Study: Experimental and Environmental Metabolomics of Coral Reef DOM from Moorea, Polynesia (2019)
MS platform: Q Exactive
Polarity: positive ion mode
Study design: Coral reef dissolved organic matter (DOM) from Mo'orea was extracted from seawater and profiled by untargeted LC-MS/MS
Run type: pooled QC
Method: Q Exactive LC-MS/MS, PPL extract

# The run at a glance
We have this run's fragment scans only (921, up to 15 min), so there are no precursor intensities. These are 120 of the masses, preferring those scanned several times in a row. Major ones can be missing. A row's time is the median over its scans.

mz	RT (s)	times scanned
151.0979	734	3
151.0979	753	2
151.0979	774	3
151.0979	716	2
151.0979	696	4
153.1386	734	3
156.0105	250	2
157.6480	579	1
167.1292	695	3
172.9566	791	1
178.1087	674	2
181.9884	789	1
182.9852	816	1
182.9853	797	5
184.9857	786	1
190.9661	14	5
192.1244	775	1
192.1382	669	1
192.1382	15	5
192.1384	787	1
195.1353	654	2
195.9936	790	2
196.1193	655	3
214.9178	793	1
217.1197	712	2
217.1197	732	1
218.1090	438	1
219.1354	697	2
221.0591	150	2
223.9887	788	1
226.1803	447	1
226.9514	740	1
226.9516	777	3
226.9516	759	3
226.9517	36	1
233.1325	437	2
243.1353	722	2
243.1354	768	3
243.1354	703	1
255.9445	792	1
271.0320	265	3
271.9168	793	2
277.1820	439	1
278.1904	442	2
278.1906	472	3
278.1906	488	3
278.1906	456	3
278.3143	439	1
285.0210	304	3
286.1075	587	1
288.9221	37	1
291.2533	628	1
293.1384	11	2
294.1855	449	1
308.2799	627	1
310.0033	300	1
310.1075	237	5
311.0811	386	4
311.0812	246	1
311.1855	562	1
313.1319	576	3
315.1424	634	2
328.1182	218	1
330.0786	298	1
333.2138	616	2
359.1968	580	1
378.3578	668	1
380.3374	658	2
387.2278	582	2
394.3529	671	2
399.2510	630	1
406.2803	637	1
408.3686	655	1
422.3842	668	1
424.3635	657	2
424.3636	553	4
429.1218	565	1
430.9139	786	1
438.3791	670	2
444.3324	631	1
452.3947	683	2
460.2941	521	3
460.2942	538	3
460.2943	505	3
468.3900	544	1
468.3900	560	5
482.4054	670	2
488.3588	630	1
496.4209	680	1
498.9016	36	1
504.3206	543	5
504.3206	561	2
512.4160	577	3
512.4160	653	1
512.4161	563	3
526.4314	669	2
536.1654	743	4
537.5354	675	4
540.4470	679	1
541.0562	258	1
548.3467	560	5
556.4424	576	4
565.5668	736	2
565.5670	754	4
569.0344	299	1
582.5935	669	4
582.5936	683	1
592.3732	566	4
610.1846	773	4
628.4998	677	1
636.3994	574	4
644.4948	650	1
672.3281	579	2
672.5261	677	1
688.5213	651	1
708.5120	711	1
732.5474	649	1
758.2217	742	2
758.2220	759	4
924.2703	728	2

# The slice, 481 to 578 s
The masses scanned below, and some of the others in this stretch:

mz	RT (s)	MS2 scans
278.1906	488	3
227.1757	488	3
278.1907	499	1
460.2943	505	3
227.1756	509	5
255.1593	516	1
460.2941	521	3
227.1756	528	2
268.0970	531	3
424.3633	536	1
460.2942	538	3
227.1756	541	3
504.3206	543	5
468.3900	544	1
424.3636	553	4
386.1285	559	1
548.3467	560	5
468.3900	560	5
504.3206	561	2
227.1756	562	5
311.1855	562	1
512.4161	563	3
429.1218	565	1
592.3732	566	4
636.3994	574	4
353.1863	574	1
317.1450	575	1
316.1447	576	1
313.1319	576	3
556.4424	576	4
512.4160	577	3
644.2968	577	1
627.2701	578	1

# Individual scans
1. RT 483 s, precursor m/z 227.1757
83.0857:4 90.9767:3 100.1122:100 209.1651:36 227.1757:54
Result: Composition C12H23N2O2+; not identified further.
Peaks:
- 100.1122 = C6H14N+
- 209.1651 = C12H21N2O+ (H2O lost)
- 227.1757 = precursor

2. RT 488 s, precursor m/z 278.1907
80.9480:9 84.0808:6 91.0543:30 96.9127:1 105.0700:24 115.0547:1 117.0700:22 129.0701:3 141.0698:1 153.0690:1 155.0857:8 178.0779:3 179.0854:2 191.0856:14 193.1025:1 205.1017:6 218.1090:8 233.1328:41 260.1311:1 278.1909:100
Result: Neutral formula C20H23N ([M+H]+); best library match Amitriptyline, SMILES C(CCN(C)C)=C1c2ccccc2CCc2ccccc21. Belongs to Dibenzocycloheptenes.
Peaks:
- 84.0808 = C5H10N+
- 91.0543 = C7H7+ benzyl/tropylium
- 105.0700 = C8H9+
- 115.0547 = C9H7+
- 117.0700 = C9H9+
- 129.0701 = C10H9+
- 141.0698 = C11H9+
- 155.0857 = C12H11+
- 179.0854 = C14H11+ (C6H13N lost)
- 191.0856 = C15H11+ (C5H13N lost)
- 205.1017 = C16H13+ (C4H11N lost)
- 218.1090 = C17H14+•
- 233.1328 = C18H17+ (C2H7N lost)
- 278.1909 = precursor

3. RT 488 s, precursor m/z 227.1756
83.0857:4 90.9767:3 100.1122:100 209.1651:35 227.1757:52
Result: Composition C12H23N2O2+; not identified further.
Peaks:
- 100.1122 = C6H14N+
- 209.1651 = C12H21N2O+ (H2O lost)
- 227.1757 = precursor

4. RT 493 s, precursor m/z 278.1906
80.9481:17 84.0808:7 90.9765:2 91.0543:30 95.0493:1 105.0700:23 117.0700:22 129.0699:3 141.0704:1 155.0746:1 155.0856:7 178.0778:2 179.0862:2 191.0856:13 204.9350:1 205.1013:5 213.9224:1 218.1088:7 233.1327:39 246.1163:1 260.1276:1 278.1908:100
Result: Composition C20H24N+; not identified further. Likely class: Dibenzocycloheptenes.
Peaks:
- 84.0808 = C5H10N+
- 91.0543 = C7H7+
- 105.0700 = C8H9+
- 117.0700 = C9H9+
- 129.0699 = C10H9+
- 155.0856 = C12H11+
- 179.0862 = C14H11+ (C6H13N lost)
- 191.0856 = C15H11+ (C5H13N lost)
- 205.1013 = C16H13+ (C4H11N lost)
- 218.1088 = C17H14+•
- 233.1327 = C18H17+ (C2H7N lost)
- 278.1908 = precursor

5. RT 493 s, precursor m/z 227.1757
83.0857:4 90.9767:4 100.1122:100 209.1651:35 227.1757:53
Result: Composition C12H23N2O2+; not identified further.
Peaks:
- 83.0857 = C6H11+
- 100.1122 = C6H14N+
- 209.1651 = C12H21N2O+ (H2O lost)
- 227.1757 = precursor

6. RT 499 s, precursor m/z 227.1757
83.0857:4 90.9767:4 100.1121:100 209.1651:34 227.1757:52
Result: Composition C12H23N2O2+; not identified further.
Peaks:
- 83.0857 = C6H11+
- 100.1121 = C6H14N+
- 209.1651 = C12H21N2O+ (H2O lost)
- 227.1757 = precursor

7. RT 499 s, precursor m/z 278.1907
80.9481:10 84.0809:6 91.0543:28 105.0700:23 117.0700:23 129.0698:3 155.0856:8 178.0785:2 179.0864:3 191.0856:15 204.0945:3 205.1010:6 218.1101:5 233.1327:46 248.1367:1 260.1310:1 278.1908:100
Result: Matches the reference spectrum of Amitriptyline. Formula C20H23N, ion [M+H]+, structure CN(C)CCC=C1c2ccccc2CCc2ccccc21. (Benzenoids / Dibenzocycloheptenes).
Peaks:
- 84.0809 = C5H10N+
- 91.0543 = C7H7+ benzyl/tropylium
- 105.0700 = C8H9+
- 117.0700 = C9H9+
- 129.0698 = C10H9+
- 155.0856 = C12H11+
- 179.0864 = C14H11+ (C6H13N lost)
- 191.0856 = C15H11+ (C5H13N lost)
- 205.1010 = C16H13+ (C4H11N lost)
- 218.1101 = C17H14+•
- 233.1327 = C18H17+ (C2H7N lost)
- 278.1908 = precursor

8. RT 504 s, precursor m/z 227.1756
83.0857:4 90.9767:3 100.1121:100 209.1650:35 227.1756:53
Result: Composition C12H23N2O2+; not identified further.
Peaks:
- 100.1121 = C6H14N+
- 209.1650 = C12H21N2O+ (H2O lost)
- 227.1756 = precursor

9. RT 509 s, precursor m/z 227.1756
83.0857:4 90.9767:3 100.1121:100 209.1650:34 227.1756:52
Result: Composition C12H23N2O2+; not identified further.
Peaks:
- 83.0857 = C6H11+
- 100.1121 = C6H14N+
- 209.1650 = C12H21N2O+ (H2O lost)
- 227.1756 = precursor

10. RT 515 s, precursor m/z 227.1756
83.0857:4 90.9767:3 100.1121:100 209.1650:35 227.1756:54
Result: Composition C12H23N2O2+; not identified further.
Peaks:
- 100.1121 = C6H14N+
- 209.1650 = C12H21N2O+ (H2O lost)
- 227.1756 = precursor

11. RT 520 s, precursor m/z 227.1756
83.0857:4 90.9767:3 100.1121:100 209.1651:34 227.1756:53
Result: Composition C12H23N2O2+; not identified further.
Peaks:
- 100.1121 = C6H14N+
- 209.1651 = C12H21N2O+ (H2O lost)
- 227.1756 = precursor

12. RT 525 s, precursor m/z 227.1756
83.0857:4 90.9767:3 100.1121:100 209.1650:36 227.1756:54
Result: Composition C12H23N2O2+; not identified further.
Peaks:
- 83.0857 = C6H11+
- 100.1121 = C6H14N+
- 209.1650 = C12H21N2O+ (H2O lost)
- 227.1756 = precursor

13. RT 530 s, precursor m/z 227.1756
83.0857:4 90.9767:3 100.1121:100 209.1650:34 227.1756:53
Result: Composition C12H23N2O2+; not identified further.
Peaks:
- 83.0857 = C6H11+
- 100.1121 = C6H14N+
- 209.1650 = C12H21N2O+ (H2O lost)
- 227.1756 = precursor

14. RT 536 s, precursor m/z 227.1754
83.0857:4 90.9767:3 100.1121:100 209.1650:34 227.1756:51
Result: Composition C12H23N2O2+; not identified further.
Peaks:
- 100.1121 = C6H14N+
- 209.1650 = C12H21N2O+ (H2O lost)
- 227.1756 = precursor

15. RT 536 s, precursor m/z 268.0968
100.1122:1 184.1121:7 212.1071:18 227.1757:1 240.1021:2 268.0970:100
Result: Composition C16H14NO3+; not identified further. Likely class: Coumarins and derivatives.
Peaks:
- 184.1121 = C13H14N+ (C3O3 lost)
- 212.1071 = C14H14NO+ (C2O2 lost)
- 240.1021 = C15H14NO2+ (CO lost)
- 268.0970 = precursor

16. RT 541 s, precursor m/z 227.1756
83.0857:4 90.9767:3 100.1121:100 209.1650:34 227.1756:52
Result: Composition C12H23N2O2+; not identified further.
Peaks:
- 100.1121 = C6H14N+
- 209.1650 = C12H21N2O+ (H2O lost)
- 227.1756 = precursor

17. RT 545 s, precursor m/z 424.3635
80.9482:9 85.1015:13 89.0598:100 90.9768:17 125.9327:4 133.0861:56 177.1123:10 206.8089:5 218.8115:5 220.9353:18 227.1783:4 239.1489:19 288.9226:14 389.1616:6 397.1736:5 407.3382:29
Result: Laureth-5, CCCCCCCCCCCCOCCOCCOCCOCCOCCO or a close isomer (C22H46O6, [M+NH4]+). Likely class: Organooxygen compounds.
Structure candidates for C22H46O6 [M+NH4]+, most likely first:
- Laureth-5, CCCCCCCCCCCCOCCOCCOCCOCCOCCO, p=0.33
- CCCCCCC(C)CCCCOCCOCCOCCOCCOCCO, p=0.04
- CCCCCCCC(C)CCCOCCOCCOCCOCCOCCO, p=0.03
- other, p=0.60
Peaks:
- 85.1015 = C6H13+
- 239.1489 = C10H23O6+
- 407.3382 = C22H47O6+ (NH3 lost)

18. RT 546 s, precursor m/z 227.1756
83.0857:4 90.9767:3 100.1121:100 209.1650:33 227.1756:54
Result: Composition C12H23N2O2+; not identified further.
Peaks:
- 100.1121 = C6H14N+
- 209.1650 = C12H21N2O+ (H2O lost)
- 227.1756 = precursor

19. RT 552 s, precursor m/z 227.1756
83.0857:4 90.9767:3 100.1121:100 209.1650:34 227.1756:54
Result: Composition C12H23N2O2+; not identified further.
Peaks:
- 83.0857 = C6H11+
- 100.1121 = C6H14N+
- 209.1650 = C12H21N2O+ (H2O lost)
- 227.1756 = precursor

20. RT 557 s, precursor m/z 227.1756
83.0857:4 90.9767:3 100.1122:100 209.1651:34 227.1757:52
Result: Composition C12H23N2O2+; not identified further.
Peaks:
- 100.1122 = C6H14N+
- 209.1651 = C12H21N2O+ (H2O lost)
- 227.1757 = precursor

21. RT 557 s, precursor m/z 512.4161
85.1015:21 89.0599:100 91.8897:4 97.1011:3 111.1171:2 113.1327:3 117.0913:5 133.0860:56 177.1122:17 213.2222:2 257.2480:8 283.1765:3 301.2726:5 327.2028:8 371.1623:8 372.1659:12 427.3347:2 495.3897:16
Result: Composition C26H58NO8+; not identified further. Likely class: Organooxygen compounds.
Peaks:
- 85.1015 = C6H13+
- 89.0599 = C4H9O2+
- 117.0913 = C6H13O2+
- 133.0860 = C6H13O3+
- 177.1122 = C8H17O4+
- 257.2480 = C16H33O2+
- 327.2028 = C14H31O8+
- 495.3897 = C26H55O8+ (NH3 lost)

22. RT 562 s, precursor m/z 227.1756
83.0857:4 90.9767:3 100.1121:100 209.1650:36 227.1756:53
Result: Composition C12H23N2O2+; not identified further.
Peaks:
- 100.1121 = C6H14N+
- 209.1650 = C12H21N2O+ (H2O lost)
- 227.1756 = precursor

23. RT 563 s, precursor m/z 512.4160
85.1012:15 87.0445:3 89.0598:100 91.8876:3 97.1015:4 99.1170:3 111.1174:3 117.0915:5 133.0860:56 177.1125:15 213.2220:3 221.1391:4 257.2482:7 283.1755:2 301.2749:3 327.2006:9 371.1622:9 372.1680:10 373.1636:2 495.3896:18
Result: Composition C26H58NO8+; not identified further. Likely class: Organooxygen compounds.
Peaks:
- 85.1012 = C6H13+
- 89.0598 = C4H9O2+
- 97.1015 = C7H13+
- 117.0915 = C6H13O2+
- 133.0860 = C6H13O3+
- 177.1125 = C8H17O4+
- 257.2482 = C16H33O2+
- 327.2006 = C14H31O8+
- 495.3896 = C26H55O8+ (NH3 lost)

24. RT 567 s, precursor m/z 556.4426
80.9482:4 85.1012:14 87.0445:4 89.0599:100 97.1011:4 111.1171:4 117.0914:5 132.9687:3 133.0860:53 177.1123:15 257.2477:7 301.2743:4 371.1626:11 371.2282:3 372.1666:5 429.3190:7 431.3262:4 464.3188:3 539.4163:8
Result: Composition C28H62NO9+; not identified further. Likely class: Organooxygen compounds.
Peaks:
- 85.1012 = C6H13+
- 89.0599 = C4H9O2+
- 117.0914 = C6H13O2+
- 133.0860 = C6H13O3+
- 177.1123 = C8H17O4+
- 257.2477 = C16H33O2+
- 539.4163 = C28H59O9+ (NH3 lost)

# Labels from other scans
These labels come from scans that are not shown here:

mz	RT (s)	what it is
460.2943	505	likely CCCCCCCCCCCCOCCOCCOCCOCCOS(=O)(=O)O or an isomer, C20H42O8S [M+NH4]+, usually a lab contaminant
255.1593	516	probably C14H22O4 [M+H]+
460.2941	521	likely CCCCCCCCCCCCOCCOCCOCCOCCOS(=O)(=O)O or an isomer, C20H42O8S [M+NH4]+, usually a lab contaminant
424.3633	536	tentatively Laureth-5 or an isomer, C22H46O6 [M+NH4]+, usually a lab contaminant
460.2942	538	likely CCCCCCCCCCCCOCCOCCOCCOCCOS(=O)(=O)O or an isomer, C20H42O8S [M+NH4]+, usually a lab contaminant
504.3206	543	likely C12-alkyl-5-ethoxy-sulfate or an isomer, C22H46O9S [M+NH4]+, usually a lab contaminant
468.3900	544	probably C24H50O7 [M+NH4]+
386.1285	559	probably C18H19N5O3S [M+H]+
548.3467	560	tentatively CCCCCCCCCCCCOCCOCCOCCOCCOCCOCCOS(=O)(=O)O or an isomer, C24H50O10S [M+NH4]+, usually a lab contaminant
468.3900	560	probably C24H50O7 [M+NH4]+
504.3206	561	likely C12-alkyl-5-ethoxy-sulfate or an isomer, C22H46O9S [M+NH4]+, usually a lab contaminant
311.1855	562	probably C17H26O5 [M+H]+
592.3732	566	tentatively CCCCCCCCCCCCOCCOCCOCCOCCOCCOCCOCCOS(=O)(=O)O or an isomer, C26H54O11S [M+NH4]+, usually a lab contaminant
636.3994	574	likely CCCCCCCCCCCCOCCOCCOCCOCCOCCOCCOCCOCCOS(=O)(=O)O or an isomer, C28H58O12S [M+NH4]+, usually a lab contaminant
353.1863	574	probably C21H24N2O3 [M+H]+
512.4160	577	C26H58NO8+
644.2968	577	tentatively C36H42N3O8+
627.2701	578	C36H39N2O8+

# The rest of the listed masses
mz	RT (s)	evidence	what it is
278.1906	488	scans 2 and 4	putatively Amitriptyline, C20H23N [M+H]+
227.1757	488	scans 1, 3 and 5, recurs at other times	C12H23N2O2+ (perhaps background, or a peak's tail)
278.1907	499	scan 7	putatively Amitriptyline, C20H23N [M+H]+
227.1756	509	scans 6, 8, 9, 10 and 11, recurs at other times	C12H23N2O2+ (perhaps background, or a peak's tail)
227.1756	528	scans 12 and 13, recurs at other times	C12H23N2O2+ (perhaps background, or a peak's tail)
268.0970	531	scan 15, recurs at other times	C16H14NO3+ (perhaps background, or a peak's tail)
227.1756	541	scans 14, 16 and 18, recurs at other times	C12H23N2O2+ (perhaps background, or a peak's tail)
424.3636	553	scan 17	Laureth-5 or an isomer, C22H46O6 [M+NH4]+, usually a lab contaminant
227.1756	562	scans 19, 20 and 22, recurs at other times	C12H23N2O2+ (perhaps background, or a peak's tail)
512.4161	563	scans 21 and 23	C26H58NO8+
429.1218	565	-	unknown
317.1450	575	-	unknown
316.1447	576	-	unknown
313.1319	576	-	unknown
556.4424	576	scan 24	C28H62NO9+